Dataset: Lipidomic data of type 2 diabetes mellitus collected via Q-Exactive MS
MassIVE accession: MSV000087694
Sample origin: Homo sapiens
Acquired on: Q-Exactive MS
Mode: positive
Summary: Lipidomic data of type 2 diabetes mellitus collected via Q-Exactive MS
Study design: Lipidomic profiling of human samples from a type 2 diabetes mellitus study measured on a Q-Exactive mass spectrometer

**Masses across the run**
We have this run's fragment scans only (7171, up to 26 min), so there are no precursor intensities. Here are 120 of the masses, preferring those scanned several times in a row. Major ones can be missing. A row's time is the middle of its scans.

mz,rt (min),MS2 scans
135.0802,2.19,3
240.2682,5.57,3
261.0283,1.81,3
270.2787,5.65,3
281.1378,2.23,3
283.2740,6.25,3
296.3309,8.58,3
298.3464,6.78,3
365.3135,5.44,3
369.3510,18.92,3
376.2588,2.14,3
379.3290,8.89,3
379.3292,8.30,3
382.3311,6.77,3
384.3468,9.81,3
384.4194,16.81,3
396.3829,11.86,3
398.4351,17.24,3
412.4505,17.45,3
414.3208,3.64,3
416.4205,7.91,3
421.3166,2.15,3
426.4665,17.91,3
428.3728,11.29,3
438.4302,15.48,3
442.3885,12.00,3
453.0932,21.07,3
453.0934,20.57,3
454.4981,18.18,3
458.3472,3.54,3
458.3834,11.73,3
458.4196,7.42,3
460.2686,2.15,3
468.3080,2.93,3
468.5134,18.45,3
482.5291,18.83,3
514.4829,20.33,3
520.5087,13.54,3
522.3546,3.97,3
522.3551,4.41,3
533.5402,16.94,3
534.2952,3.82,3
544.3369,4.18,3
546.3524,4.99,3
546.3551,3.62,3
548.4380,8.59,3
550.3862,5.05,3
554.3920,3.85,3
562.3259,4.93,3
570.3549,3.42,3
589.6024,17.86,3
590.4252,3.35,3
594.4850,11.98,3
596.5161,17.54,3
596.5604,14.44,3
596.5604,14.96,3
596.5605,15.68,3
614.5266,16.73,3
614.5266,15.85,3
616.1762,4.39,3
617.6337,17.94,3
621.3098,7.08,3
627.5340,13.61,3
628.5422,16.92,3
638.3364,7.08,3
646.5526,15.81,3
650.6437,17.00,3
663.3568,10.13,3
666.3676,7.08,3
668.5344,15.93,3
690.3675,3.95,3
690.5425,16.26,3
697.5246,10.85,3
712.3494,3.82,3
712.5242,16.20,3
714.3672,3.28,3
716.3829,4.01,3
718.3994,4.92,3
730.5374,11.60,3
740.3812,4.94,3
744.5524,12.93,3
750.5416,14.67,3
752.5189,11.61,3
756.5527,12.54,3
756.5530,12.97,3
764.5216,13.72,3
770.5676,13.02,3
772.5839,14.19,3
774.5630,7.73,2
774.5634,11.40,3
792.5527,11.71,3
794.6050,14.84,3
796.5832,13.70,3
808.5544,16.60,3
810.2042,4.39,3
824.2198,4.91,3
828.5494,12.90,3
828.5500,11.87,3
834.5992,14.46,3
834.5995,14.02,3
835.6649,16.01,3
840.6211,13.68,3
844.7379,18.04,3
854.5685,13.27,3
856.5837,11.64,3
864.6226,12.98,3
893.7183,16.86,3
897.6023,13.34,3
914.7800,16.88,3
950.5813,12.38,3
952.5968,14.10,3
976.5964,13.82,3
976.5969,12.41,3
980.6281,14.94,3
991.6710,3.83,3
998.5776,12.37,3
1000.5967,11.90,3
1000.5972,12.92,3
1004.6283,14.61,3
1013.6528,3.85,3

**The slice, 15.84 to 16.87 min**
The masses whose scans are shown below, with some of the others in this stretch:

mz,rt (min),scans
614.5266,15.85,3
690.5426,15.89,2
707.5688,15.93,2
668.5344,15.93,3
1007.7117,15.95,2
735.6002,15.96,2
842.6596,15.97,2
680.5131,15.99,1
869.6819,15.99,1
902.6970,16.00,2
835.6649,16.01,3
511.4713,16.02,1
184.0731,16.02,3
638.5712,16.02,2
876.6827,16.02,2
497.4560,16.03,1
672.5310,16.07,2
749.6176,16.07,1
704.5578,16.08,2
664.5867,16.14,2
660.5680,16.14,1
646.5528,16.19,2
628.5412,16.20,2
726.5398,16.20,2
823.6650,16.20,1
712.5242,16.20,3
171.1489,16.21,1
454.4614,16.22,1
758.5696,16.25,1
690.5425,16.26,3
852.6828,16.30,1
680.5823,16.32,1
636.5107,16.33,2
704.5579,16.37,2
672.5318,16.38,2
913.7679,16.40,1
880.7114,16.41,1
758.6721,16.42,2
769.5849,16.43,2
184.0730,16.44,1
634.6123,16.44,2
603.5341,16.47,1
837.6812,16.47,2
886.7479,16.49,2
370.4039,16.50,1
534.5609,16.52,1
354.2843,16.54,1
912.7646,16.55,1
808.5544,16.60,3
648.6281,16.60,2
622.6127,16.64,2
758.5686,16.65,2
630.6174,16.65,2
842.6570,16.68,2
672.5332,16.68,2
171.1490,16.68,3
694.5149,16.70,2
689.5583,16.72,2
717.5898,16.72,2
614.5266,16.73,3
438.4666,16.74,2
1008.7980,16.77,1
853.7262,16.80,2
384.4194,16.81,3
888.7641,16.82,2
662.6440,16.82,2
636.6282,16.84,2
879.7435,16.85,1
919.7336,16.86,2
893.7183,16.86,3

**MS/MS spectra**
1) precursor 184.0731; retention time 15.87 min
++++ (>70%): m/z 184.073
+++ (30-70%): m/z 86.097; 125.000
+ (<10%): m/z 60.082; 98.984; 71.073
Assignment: Composition C5H15NO4P+; not identified further. Confidence 1.00.
Peak formulas, by exact mass:
  m/z 60.082 C3H10N+ (loss of C2H5O4P)
  m/z 86.097 C5H12N+ (loss of H3PO4)
  m/z 98.984 H4O4P+ (loss of C5H11N)
  m/z 125.000 C2H6O4P+ (loss of C3H9N)
  m/z 184.073 C5H15NO4P+ precursor

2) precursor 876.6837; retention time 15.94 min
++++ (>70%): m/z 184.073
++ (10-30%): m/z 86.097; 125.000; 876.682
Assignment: [M+H]+ of PC O-44:6, C52H94NO7P (rule-based lipid annotation).
Peak formulas, by exact mass:
  m/z 86.097 C5H12N+
  m/z 125.000 C2H6O4P+
  m/z 184.073 C5H15NO4P+
  m/z 876.682 C52H95NO7P+ precursor

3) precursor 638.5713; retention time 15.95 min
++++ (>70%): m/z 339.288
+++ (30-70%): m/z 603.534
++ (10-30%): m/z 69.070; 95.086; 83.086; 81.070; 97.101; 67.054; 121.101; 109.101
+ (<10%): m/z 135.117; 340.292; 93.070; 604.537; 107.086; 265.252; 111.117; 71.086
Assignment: [M+NH4]+ of DG 18:1_18:1, C39H72O5 (rule-based lipid annotation). Chain lengths come from the fragments; sn-positions and double-bond positions are open.
Peak formulas, by exact mass:
  m/z 67.054 C5H7+
  m/z 69.070 C5H9+
  m/z 71.086 C5H11+
  m/z 81.070 C6H9+
  m/z 83.086 C6H11+
  m/z 93.070 C7H9+
  m/z 95.086 C7H11+
  m/z 97.101 C7H13+
  m/z 107.086 C8H11+
  m/z 109.101 C8H13+
  m/z 111.117 C8H15+
  m/z 121.101 C9H13+
  m/z 135.117 C10H15+

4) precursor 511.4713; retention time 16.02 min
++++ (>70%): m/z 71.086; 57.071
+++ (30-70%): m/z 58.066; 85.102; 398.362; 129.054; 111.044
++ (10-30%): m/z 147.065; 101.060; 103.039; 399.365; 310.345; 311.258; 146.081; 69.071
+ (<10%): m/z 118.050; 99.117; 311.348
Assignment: Composition C32H63O4+; not identified further. Confidence 0.99. Likely class: Fatty Acyls.
Peak formulas, by exact mass:
  m/z 57.071 C4H9+
  m/z 69.071 C5H9+
  m/z 71.086 C5H11+
  m/z 85.102 C6H13+
  m/z 99.117 C7H15+
  m/z 101.060 C5H9O2+
  m/z 103.039 C4H7O3+
  m/z 111.044 C6H7O2+
  m/z 129.054 C6H9O3+
  m/z 147.065 C6H11O4+
  m/z 311.258 C19H35O3+

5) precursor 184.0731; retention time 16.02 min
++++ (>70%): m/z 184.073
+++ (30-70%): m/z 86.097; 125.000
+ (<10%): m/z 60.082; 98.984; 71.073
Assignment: Composition C5H15NO4P+; not identified further. Confidence 1.00.
Peak formulas, by exact mass:
  m/z 60.082 C3H10N+ (loss of C2H5O4P)
  m/z 86.097 C5H12N+ (loss of H3PO4)
  m/z 98.984 H4O4P+ (loss of C5H11N)
  m/z 125.000 C2H6O4P+ (loss of C3H9N)
  m/z 184.073 C5H15NO4P+ precursor

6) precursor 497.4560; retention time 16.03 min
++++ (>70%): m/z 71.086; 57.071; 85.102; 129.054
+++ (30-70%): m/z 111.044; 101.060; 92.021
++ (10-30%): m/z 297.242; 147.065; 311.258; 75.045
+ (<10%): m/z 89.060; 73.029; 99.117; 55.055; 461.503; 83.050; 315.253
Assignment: Composition C31H61O4+; not identified further. Confidence 0.99. Likely class: Fatty Acyls.
Peak formulas, by exact mass:
  m/z 55.055 C4H7+
  m/z 57.071 C4H9+
  m/z 71.086 C5H11+
  m/z 73.029 C3H5O2+
  m/z 75.045 C3H7O2+
  m/z 83.050 C5H7O+
  m/z 85.102 C6H13+
  m/z 99.117 C7H15+
  m/z 101.060 C5H9O2+
  m/z 111.044 C6H7O2+
  m/z 129.054 C6H9O3+
  m/z 147.065 C6H11O4+
  m/z 297.242 C18H33O3+
  m/z 311.258 C19H35O3+ (loss of C12H26O)
  m/z 315.253 C18H35O4+ (loss of C13H26)

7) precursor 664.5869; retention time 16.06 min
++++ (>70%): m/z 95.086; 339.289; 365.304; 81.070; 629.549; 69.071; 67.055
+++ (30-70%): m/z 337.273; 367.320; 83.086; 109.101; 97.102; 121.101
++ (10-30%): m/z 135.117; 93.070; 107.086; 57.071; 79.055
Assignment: Composition C41H78NO5+; not identified further. Confidence 1.00. Likely class: Glycerolipids.
Peak formulas, by exact mass:
  m/z 57.071 C4H9+
  m/z 67.055 C5H7+
  m/z 69.071 C5H9+
  m/z 79.055 C6H7+
  m/z 81.070 C6H9+
  m/z 83.086 C6H11+
  m/z 93.070 C7H9+
  m/z 95.086 C7H11+
  m/z 97.102 C7H13+
  m/z 107.086 C8H11+
  m/z 109.101 C8H13+
  m/z 121.101 C9H13+
  m/z 135.117 C10H15+

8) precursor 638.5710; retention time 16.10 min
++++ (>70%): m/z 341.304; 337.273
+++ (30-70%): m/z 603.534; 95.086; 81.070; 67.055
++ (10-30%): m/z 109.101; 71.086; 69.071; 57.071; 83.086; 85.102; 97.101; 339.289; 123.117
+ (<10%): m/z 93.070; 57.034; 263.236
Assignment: The fragments point to diacylglycerol: DG 18:0_18:2, C39H72O5, [M+NH4]+.
Peak formulas, by exact mass:
  m/z 57.034 C3H5O+
  m/z 57.071 C4H9+
  m/z 67.055 C5H7+
  m/z 69.071 C5H9+
  m/z 71.086 C5H11+
  m/z 81.070 C6H9+
  m/z 83.086 C6H11+
  m/z 85.102 C6H13+
  m/z 93.070 C7H9+
  m/z 95.086 C7H11+
  m/z 97.101 C7H13+
  m/z 109.101 C8H13+
  m/z 123.117 C9H15+

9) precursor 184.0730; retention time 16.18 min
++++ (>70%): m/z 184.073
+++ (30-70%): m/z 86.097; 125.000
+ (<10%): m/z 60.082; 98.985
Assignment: Composition C5H15NO4P+; not identified further. Confidence 1.00.
Peak formulas, by exact mass:
  m/z 60.082 C3H10N+ (loss of C2H5O4P)
  m/z 86.097 C5H12N+ (loss of H3PO4)
  m/z 98.985 H4O4P+ (loss of C5H11N)
  m/z 125.000 C2H6O4P+ (loss of C3H9N)
  m/z 184.073 C5H15NO4P+ precursor

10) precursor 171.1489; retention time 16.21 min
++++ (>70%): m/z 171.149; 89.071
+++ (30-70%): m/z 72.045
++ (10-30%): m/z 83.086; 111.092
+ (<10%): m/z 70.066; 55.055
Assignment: Likely formula C9H18N2O ([M+H]+, ion C9H19N2O+). Confidence 0.92.
Peak formulas, by exact mass:
  m/z 55.055 C4H7+ (loss of C5H12N2O)
  m/z 70.066 C4H8N+ (loss of C5H11NO)
  m/z 72.045 C3H6NO+ (loss of C6H13N)
  m/z 83.086 C6H11+ (loss of C3H8N2O)
  m/z 89.071 C3H9N2O+ (loss of C6H10)
  m/z 111.092 C6H11N2+ (loss of C3H8O)
  m/z 171.149 C9H19N2O+ precursor
Candidates for C9H18N2O [M+H]+, with the chance of each:
  3-Cyclohexyl-1,1-dimethylurea, CN(C)C(=O)NC1CCCCC1: 0.28
  not listed: 0.72

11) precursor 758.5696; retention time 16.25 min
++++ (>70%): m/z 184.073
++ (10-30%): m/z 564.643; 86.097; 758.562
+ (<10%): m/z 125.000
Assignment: Fragments are those of a phosphatidylcholine. Mass fits PC 34:2, C42H80NO8P, as [M+H]+. Sum composition; the individual chains are not resolved.
Peak formulas, by exact mass:
  m/z 86.097 C5H12N+
  m/z 125.000 C2H6O4P+
  m/z 184.073 C5H15NO4P+
  m/z 758.562 C42H81NO8P+ precursor

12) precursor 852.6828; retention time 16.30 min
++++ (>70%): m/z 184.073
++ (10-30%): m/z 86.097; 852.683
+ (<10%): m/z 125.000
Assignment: [M+H]+ of PC O-42:4, C50H94NO7P (rule-based lipid annotation). Only the total of carbons and double bonds is known.
Peak formulas, by exact mass:
  m/z 86.097 C5H12N+
  m/z 125.000 C2H6O4P+
  m/z 184.073 C5H15NO4P+
  m/z 852.683 C50H95NO7P+ precursor

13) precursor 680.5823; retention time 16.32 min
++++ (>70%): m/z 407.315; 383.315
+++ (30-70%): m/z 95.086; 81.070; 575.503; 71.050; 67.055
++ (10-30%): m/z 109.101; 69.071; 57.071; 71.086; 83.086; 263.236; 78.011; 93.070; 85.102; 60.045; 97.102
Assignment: Composition C41H78NO6+; not identified further. Confidence 1.00. Likely class: Glycerolipids.
Peak formulas, by exact mass:
  m/z 57.071 C4H9+
  m/z 67.055 C5H7+
  m/z 69.071 C5H9+
  m/z 71.050 C4H7O+
  m/z 71.086 C5H11+
  m/z 81.070 C6H9+
  m/z 83.086 C6H11+
  m/z 85.102 C6H13+
  m/z 93.070 C7H9+
  m/z 95.086 C7H11+
  m/z 97.102 C7H13+
  m/z 109.101 C8H13+
  m/z 575.503 C37H67O4+ (loss of C4H11NO2)

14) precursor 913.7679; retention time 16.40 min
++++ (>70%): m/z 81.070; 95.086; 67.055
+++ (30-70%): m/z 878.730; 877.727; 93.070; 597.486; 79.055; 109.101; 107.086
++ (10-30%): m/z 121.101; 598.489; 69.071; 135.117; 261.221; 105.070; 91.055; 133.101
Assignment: Ion formula probably C57H102NO7+.

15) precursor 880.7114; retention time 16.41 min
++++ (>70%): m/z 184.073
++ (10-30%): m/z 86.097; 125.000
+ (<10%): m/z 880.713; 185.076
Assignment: [M+H]+ of PC O-44:4, C52H98NO7P (rule-based lipid annotation). Only the total of carbons and double bonds is known.
Peak formulas, by exact mass:
  m/z 86.097 C5H12N+
  m/z 125.000 C2H6O4P+
  m/z 184.073 C5H15NO4P+
  m/z 880.713 C52H99NO7P+ precursor

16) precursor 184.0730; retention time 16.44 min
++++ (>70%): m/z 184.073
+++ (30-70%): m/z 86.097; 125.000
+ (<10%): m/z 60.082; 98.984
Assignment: Composition C5H15NO4P+; not identified further. May be an in-source fragment. Confidence 1.00.
Peak formulas, by exact mass:
  m/z 60.082 C3H10N+ (loss of C2H5O4P)
  m/z 86.097 C5H12N+ (loss of H3PO4)
  m/z 98.984 H4O4P+ (loss of C5H11N)
  m/z 125.000 C2H6O4P+ (loss of C3H9N)
  m/z 184.073 C5H15NO4P+ precursor

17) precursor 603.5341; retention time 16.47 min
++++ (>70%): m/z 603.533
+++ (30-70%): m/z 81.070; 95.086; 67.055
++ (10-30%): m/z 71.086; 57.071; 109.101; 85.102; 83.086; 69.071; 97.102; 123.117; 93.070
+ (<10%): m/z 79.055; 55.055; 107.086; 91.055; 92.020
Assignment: Likely formula C39H72O5 ([M+H-H2O]+, ion C39H71O4+). Confidence 0.92.
Peak formulas, by exact mass:
  m/z 55.055 C4H7+
  m/z 57.071 C4H9+
  m/z 67.055 C5H7+
  m/z 69.071 C5H9+
  m/z 71.086 C5H11+
  m/z 79.055 C6H7+
  m/z 81.070 C6H9+
  m/z 83.086 C6H11+
  m/z 85.102 C6H13+
  m/z 91.055 C7H7+
  m/z 93.070 C7H9+
  m/z 95.086 C7H11+
  m/z 97.102 C7H13+
  m/z 107.086 C8H11+
  m/z 109.101 C8H13+
  m/z 123.117 C9H15+
  m/z 603.533 C39H71O4+ precursor

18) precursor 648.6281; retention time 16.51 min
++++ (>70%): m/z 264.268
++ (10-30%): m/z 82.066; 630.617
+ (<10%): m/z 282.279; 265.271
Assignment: Lipid: Cer 18:1;O2/24:1 (C42H81NO3, [M+H]+). Double-bond positions are not determined.
Peak formulas, by exact mass:
  m/z 82.066 C5H8N+

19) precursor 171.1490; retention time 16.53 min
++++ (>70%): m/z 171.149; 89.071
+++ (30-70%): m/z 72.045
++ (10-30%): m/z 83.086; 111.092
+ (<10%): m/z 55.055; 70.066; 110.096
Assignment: Likely formula C9H18N2O ([M+H]+, ion C9H19N2O+). Confidence 0.92.
Peak formulas, by exact mass:
  m/z 55.055 C4H7+ (loss of C5H12N2O)
  m/z 70.066 C4H8N+ (loss of C5H11NO)
  m/z 72.045 C3H6NO+ (loss of C6H13N)
  m/z 83.086 C6H11+ (loss of C3H8N2O)
  m/z 89.071 C3H9N2O+ (loss of C6H10)
  m/z 110.096 C7H12N+ (loss of C2H7NO)
  m/z 111.092 C6H11N2+ (loss of C3H8O)
  m/z 171.149 C9H19N2O+ precursor
Candidates for C9H18N2O [M+H]+, with the chance of each:
  3-Cyclohexyl-1,1-dimethylurea, CN(C)C(=O)NC1CCCCC1: 0.28
  not listed: 0.72

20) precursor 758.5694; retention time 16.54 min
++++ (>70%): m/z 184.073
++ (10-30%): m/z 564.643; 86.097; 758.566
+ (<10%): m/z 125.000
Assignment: Fragments are those of a phosphatidylcholine. Mass fits PC 34:2, C42H80NO8P, as [M+H]+.
Peak formulas, by exact mass:
  m/z 86.097 C5H12N+
  m/z 125.000 C2H6O4P+
  m/z 184.073 C5H15NO4P+
  m/z 758.566 C42H81NO8P+ precursor

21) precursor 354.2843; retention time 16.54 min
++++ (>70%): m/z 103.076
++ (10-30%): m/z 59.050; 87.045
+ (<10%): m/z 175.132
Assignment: Likely formula C17H36O6 ([M+NH4]+, ion C17H40NO6+). Confidence 0.95. Likely class: Organooxygen compounds.
Peak formulas, by exact mass:
  m/z 59.050 C3H7O+
  m/z 87.045 C4H7O2+
  m/z 103.076 C5H11O2+
  m/z 175.132 C9H19O3+
Candidates for C17H36O6 [M+NH4]+, with the chance of each:
  CCCCOCCOCCOCOCCOCCOCCCC: 0.42
  not listed: 0.58

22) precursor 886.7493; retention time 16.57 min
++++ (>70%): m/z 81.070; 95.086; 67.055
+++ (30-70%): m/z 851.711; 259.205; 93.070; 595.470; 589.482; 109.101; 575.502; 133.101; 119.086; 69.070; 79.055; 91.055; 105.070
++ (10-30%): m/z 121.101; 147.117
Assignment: Ion formula probably C55H100NO7+.
Peak formulas, by exact mass:
  m/z 67.055 C5H7+
  m/z 69.070 C5H9+
  m/z 79.055 C6H7+
  m/z 81.070 C6H9+
  m/z 91.055 C7H7+
  m/z 93.070 C7H9+
  m/z 95.086 C7H11+
  m/z 105.070 C8H9+
  m/z 109.101 C8H13+
  m/z 119.086 C9H11+
  m/z 121.101 C9H13+
  m/z 133.101 C10H13+
  m/z 147.117 C11H15+

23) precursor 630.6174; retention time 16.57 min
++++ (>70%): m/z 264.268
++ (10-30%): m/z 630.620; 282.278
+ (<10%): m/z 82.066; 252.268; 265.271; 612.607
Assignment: Elutes with scan 18, and together they fit one molecule, C42H81NO3, as [M+H]+ there and [M+H-H2O]+ here. Cer 18:1;O2/24:1, C42H81NO3, [M+H-H2O]+; ceramide by its class-specific fragments.
Peak formulas, by exact mass:
  m/z 82.066 C5H8N+
  m/z 630.620 C42H80NO2+ precursor

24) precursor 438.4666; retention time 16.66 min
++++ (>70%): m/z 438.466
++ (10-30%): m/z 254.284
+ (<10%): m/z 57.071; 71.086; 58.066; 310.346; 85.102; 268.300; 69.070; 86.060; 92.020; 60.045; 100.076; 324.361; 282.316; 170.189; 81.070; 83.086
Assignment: Composition C29H60NO+; not identified further. Confidence 0.97.
Peak formulas, by exact mass:
  m/z 57.071 C4H9+
  m/z 58.066 C3H8N+
  m/z 60.045 C2H6NO+
  m/z 69.070 C5H9+
  m/z 71.086 C5H11+
  m/z 81.070 C6H9+
  m/z 83.086 C6H11+
  m/z 85.102 C6H13+
  m/z 86.060 C4H8NO+
  m/z 100.076 C5H10NO+
  m/z 254.284 C17H36N+ (loss of C12H24O)
  m/z 268.300 C18H38N+ (loss of C11H22O)
  m/z 282.316 C19H40N+ (loss of C10H20O)
  m/z 438.466 C29H60NO+ precursor

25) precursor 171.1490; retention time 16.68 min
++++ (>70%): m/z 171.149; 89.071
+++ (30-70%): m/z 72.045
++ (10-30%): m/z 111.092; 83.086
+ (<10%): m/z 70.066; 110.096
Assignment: Likely formula C9H18N2O ([M+H]+, ion C9H19N2O+). Confidence 0.92.
Peak formulas, by exact mass:
  m/z 70.066 C4H8N+ (loss of C5H11NO)
  m/z 72.045 C3H6NO+ (loss of C6H13N)
  m/z 83.086 C6H11+ (loss of C3H8N2O)
  m/z 89.071 C3H9N2O+ (loss of C6H10)
  m/z 110.096 C7H12N+ (loss of C2H7NO)
  m/z 111.092 C6H11N2+ (loss of C3H8O)
  m/z 171.149 C9H19N2O+ precursor
Candidates for C9H18N2O [M+H]+, with the chance of each:
  3-Cyclohexyl-1,1-dimethylurea, CN(C)C(=O)NC1CCCCC1: 0.28
  not listed: 0.72

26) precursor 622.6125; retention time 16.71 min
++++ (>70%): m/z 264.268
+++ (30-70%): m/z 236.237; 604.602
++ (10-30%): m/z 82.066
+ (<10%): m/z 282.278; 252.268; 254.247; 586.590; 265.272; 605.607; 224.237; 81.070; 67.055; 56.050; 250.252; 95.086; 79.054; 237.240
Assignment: [M+H]+ of Cer 40:1;O2, C40H79NO3 (rule-based lipid annotation). Sum composition; the individual chains are not resolved.
Peak formulas, by exact mass:
  m/z 56.050 C3H6N+
  m/z 67.055 C5H7+
  m/z 79.054 C6H7+
  m/z 81.070 C6H9+
  m/z 82.066 C5H8N+
  m/z 95.086 C7H11+
  m/z 252.268 C17H34N+

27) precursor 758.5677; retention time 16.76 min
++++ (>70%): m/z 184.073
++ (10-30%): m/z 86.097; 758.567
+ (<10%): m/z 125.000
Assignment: [M+H]+ of PC 34:2, C42H80NO8P (rule-based lipid annotation). Sum composition; the individual chains are not resolved.
Peak formulas, by exact mass:
  m/z 86.097 C5H12N+
  m/z 125.000 C2H6O4P+
  m/z 184.073 C5H15NO4P+
  m/z 758.567 C42H81NO8P+ precursor

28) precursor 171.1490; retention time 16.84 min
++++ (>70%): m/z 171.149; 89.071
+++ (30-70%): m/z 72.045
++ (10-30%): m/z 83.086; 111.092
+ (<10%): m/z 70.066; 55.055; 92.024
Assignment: Likely formula C9H18N2O ([M+H]+, ion C9H19N2O+). Confidence 0.92.
Peak formulas, by exact mass:
  m/z 55.055 C4H7+ (loss of C5H12N2O)
  m/z 70.066 C4H8N+ (loss of C5H11NO)
  m/z 72.045 C3H6NO+ (loss of C6H13N)
  m/z 83.086 C6H11+ (loss of C3H8N2O)
  m/z 89.071 C3H9N2O+ (loss of C6H10)
  m/z 111.092 C6H11N2+ (loss of C3H8O)
  m/z 171.149 C9H19N2O+ precursor
Candidates for C9H18N2O [M+H]+, with the chance of each:
  3-Cyclohexyl-1,1-dimethylurea, CN(C)C(=O)NC1CCCCC1: 0.28
  not listed: 0.72

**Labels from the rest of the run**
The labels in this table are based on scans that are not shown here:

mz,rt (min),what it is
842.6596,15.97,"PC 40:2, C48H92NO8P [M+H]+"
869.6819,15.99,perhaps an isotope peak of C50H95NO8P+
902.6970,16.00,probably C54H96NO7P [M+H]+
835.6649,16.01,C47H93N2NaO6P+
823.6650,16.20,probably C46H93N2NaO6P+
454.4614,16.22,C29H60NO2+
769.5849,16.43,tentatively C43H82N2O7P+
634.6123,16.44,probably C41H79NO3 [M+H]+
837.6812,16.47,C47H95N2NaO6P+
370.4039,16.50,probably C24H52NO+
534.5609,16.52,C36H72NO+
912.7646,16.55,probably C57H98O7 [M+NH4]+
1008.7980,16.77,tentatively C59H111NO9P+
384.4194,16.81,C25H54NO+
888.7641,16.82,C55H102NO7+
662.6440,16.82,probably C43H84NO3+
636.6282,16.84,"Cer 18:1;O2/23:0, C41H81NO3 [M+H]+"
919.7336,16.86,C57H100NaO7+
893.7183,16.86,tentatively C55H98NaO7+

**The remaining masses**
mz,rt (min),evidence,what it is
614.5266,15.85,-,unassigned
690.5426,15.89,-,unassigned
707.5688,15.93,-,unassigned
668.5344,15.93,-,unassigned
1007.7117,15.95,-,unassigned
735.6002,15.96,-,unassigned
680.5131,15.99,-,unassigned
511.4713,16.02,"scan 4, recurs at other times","C32H63O4+ (perhaps background, or a peak's tail)"
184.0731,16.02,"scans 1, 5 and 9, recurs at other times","C5H15NO4P+ (perhaps background, or a peak's tail)"
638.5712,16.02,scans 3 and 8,"DG 18:1_18:1, C39H72O5 [M+NH4]+"
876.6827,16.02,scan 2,"PC O-44:6, C52H94NO7P [M+H]+"
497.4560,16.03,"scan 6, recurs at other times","C31H61O4+ (perhaps background, or a peak's tail)"
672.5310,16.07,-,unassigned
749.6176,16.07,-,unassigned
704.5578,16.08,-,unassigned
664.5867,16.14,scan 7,C41H78NO5+
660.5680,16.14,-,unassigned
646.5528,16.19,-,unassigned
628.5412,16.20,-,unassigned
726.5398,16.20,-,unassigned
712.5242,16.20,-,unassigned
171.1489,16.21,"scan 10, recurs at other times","probably C9H18N2O [M+H]+ (perhaps background, or a peak's tail)"
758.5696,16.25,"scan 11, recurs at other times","PC 34:2, C42H80NO8P [M+H]+ (perhaps background, or a peak's tail)"
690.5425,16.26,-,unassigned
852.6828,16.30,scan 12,"PC O-42:4, C50H94NO7P [M+H]+"
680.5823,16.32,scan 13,C41H78NO6+
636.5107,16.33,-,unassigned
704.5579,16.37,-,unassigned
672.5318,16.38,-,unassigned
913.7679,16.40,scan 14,perhaps an isotope peak of C57H102NO7+
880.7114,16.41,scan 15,"PC O-44:4, C52H98NO7P [M+H]+"
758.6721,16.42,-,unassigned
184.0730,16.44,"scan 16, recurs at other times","C5H15NO4P+ (perhaps background, or a peak's tail)"
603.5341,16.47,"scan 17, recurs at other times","probably C39H72O5 [M+H-H2O]+ (perhaps background, or a peak's tail)"
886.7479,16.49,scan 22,tentatively C55H100NO7+
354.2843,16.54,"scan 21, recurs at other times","probably C17H36O6 [M+NH4]+ (perhaps background, or a peak's tail)"
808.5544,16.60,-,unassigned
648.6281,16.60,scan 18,"Cer 18:1;O2/24:1, C42H81NO3 [M+H]+"
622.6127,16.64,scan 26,"Cer 40:1;O2, C40H79NO3 [M+H]+"
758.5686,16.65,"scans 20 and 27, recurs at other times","PC 34:2, C42H80NO8P [M+H]+ (perhaps background, or a peak's tail)"
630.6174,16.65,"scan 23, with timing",probably [M+H-H2O]+ of the molecule that gives 648.6281 (Cer 18:1;O2/24:1)
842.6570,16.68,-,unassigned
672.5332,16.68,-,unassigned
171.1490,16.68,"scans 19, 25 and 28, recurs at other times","probably C9H18N2O [M+H]+ (perhaps background, or a peak's tail)"
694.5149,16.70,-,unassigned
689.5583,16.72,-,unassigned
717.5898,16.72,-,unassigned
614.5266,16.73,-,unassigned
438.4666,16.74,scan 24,C29H60NO+
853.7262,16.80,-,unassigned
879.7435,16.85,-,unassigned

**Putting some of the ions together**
- At 16.60 min, 2 masses probably come from one molecule, Cer 18:1;O2/24:1 (C42H81NO3): 648.6281 [M+H]+ and 630.6174 [M+H-H2O]+.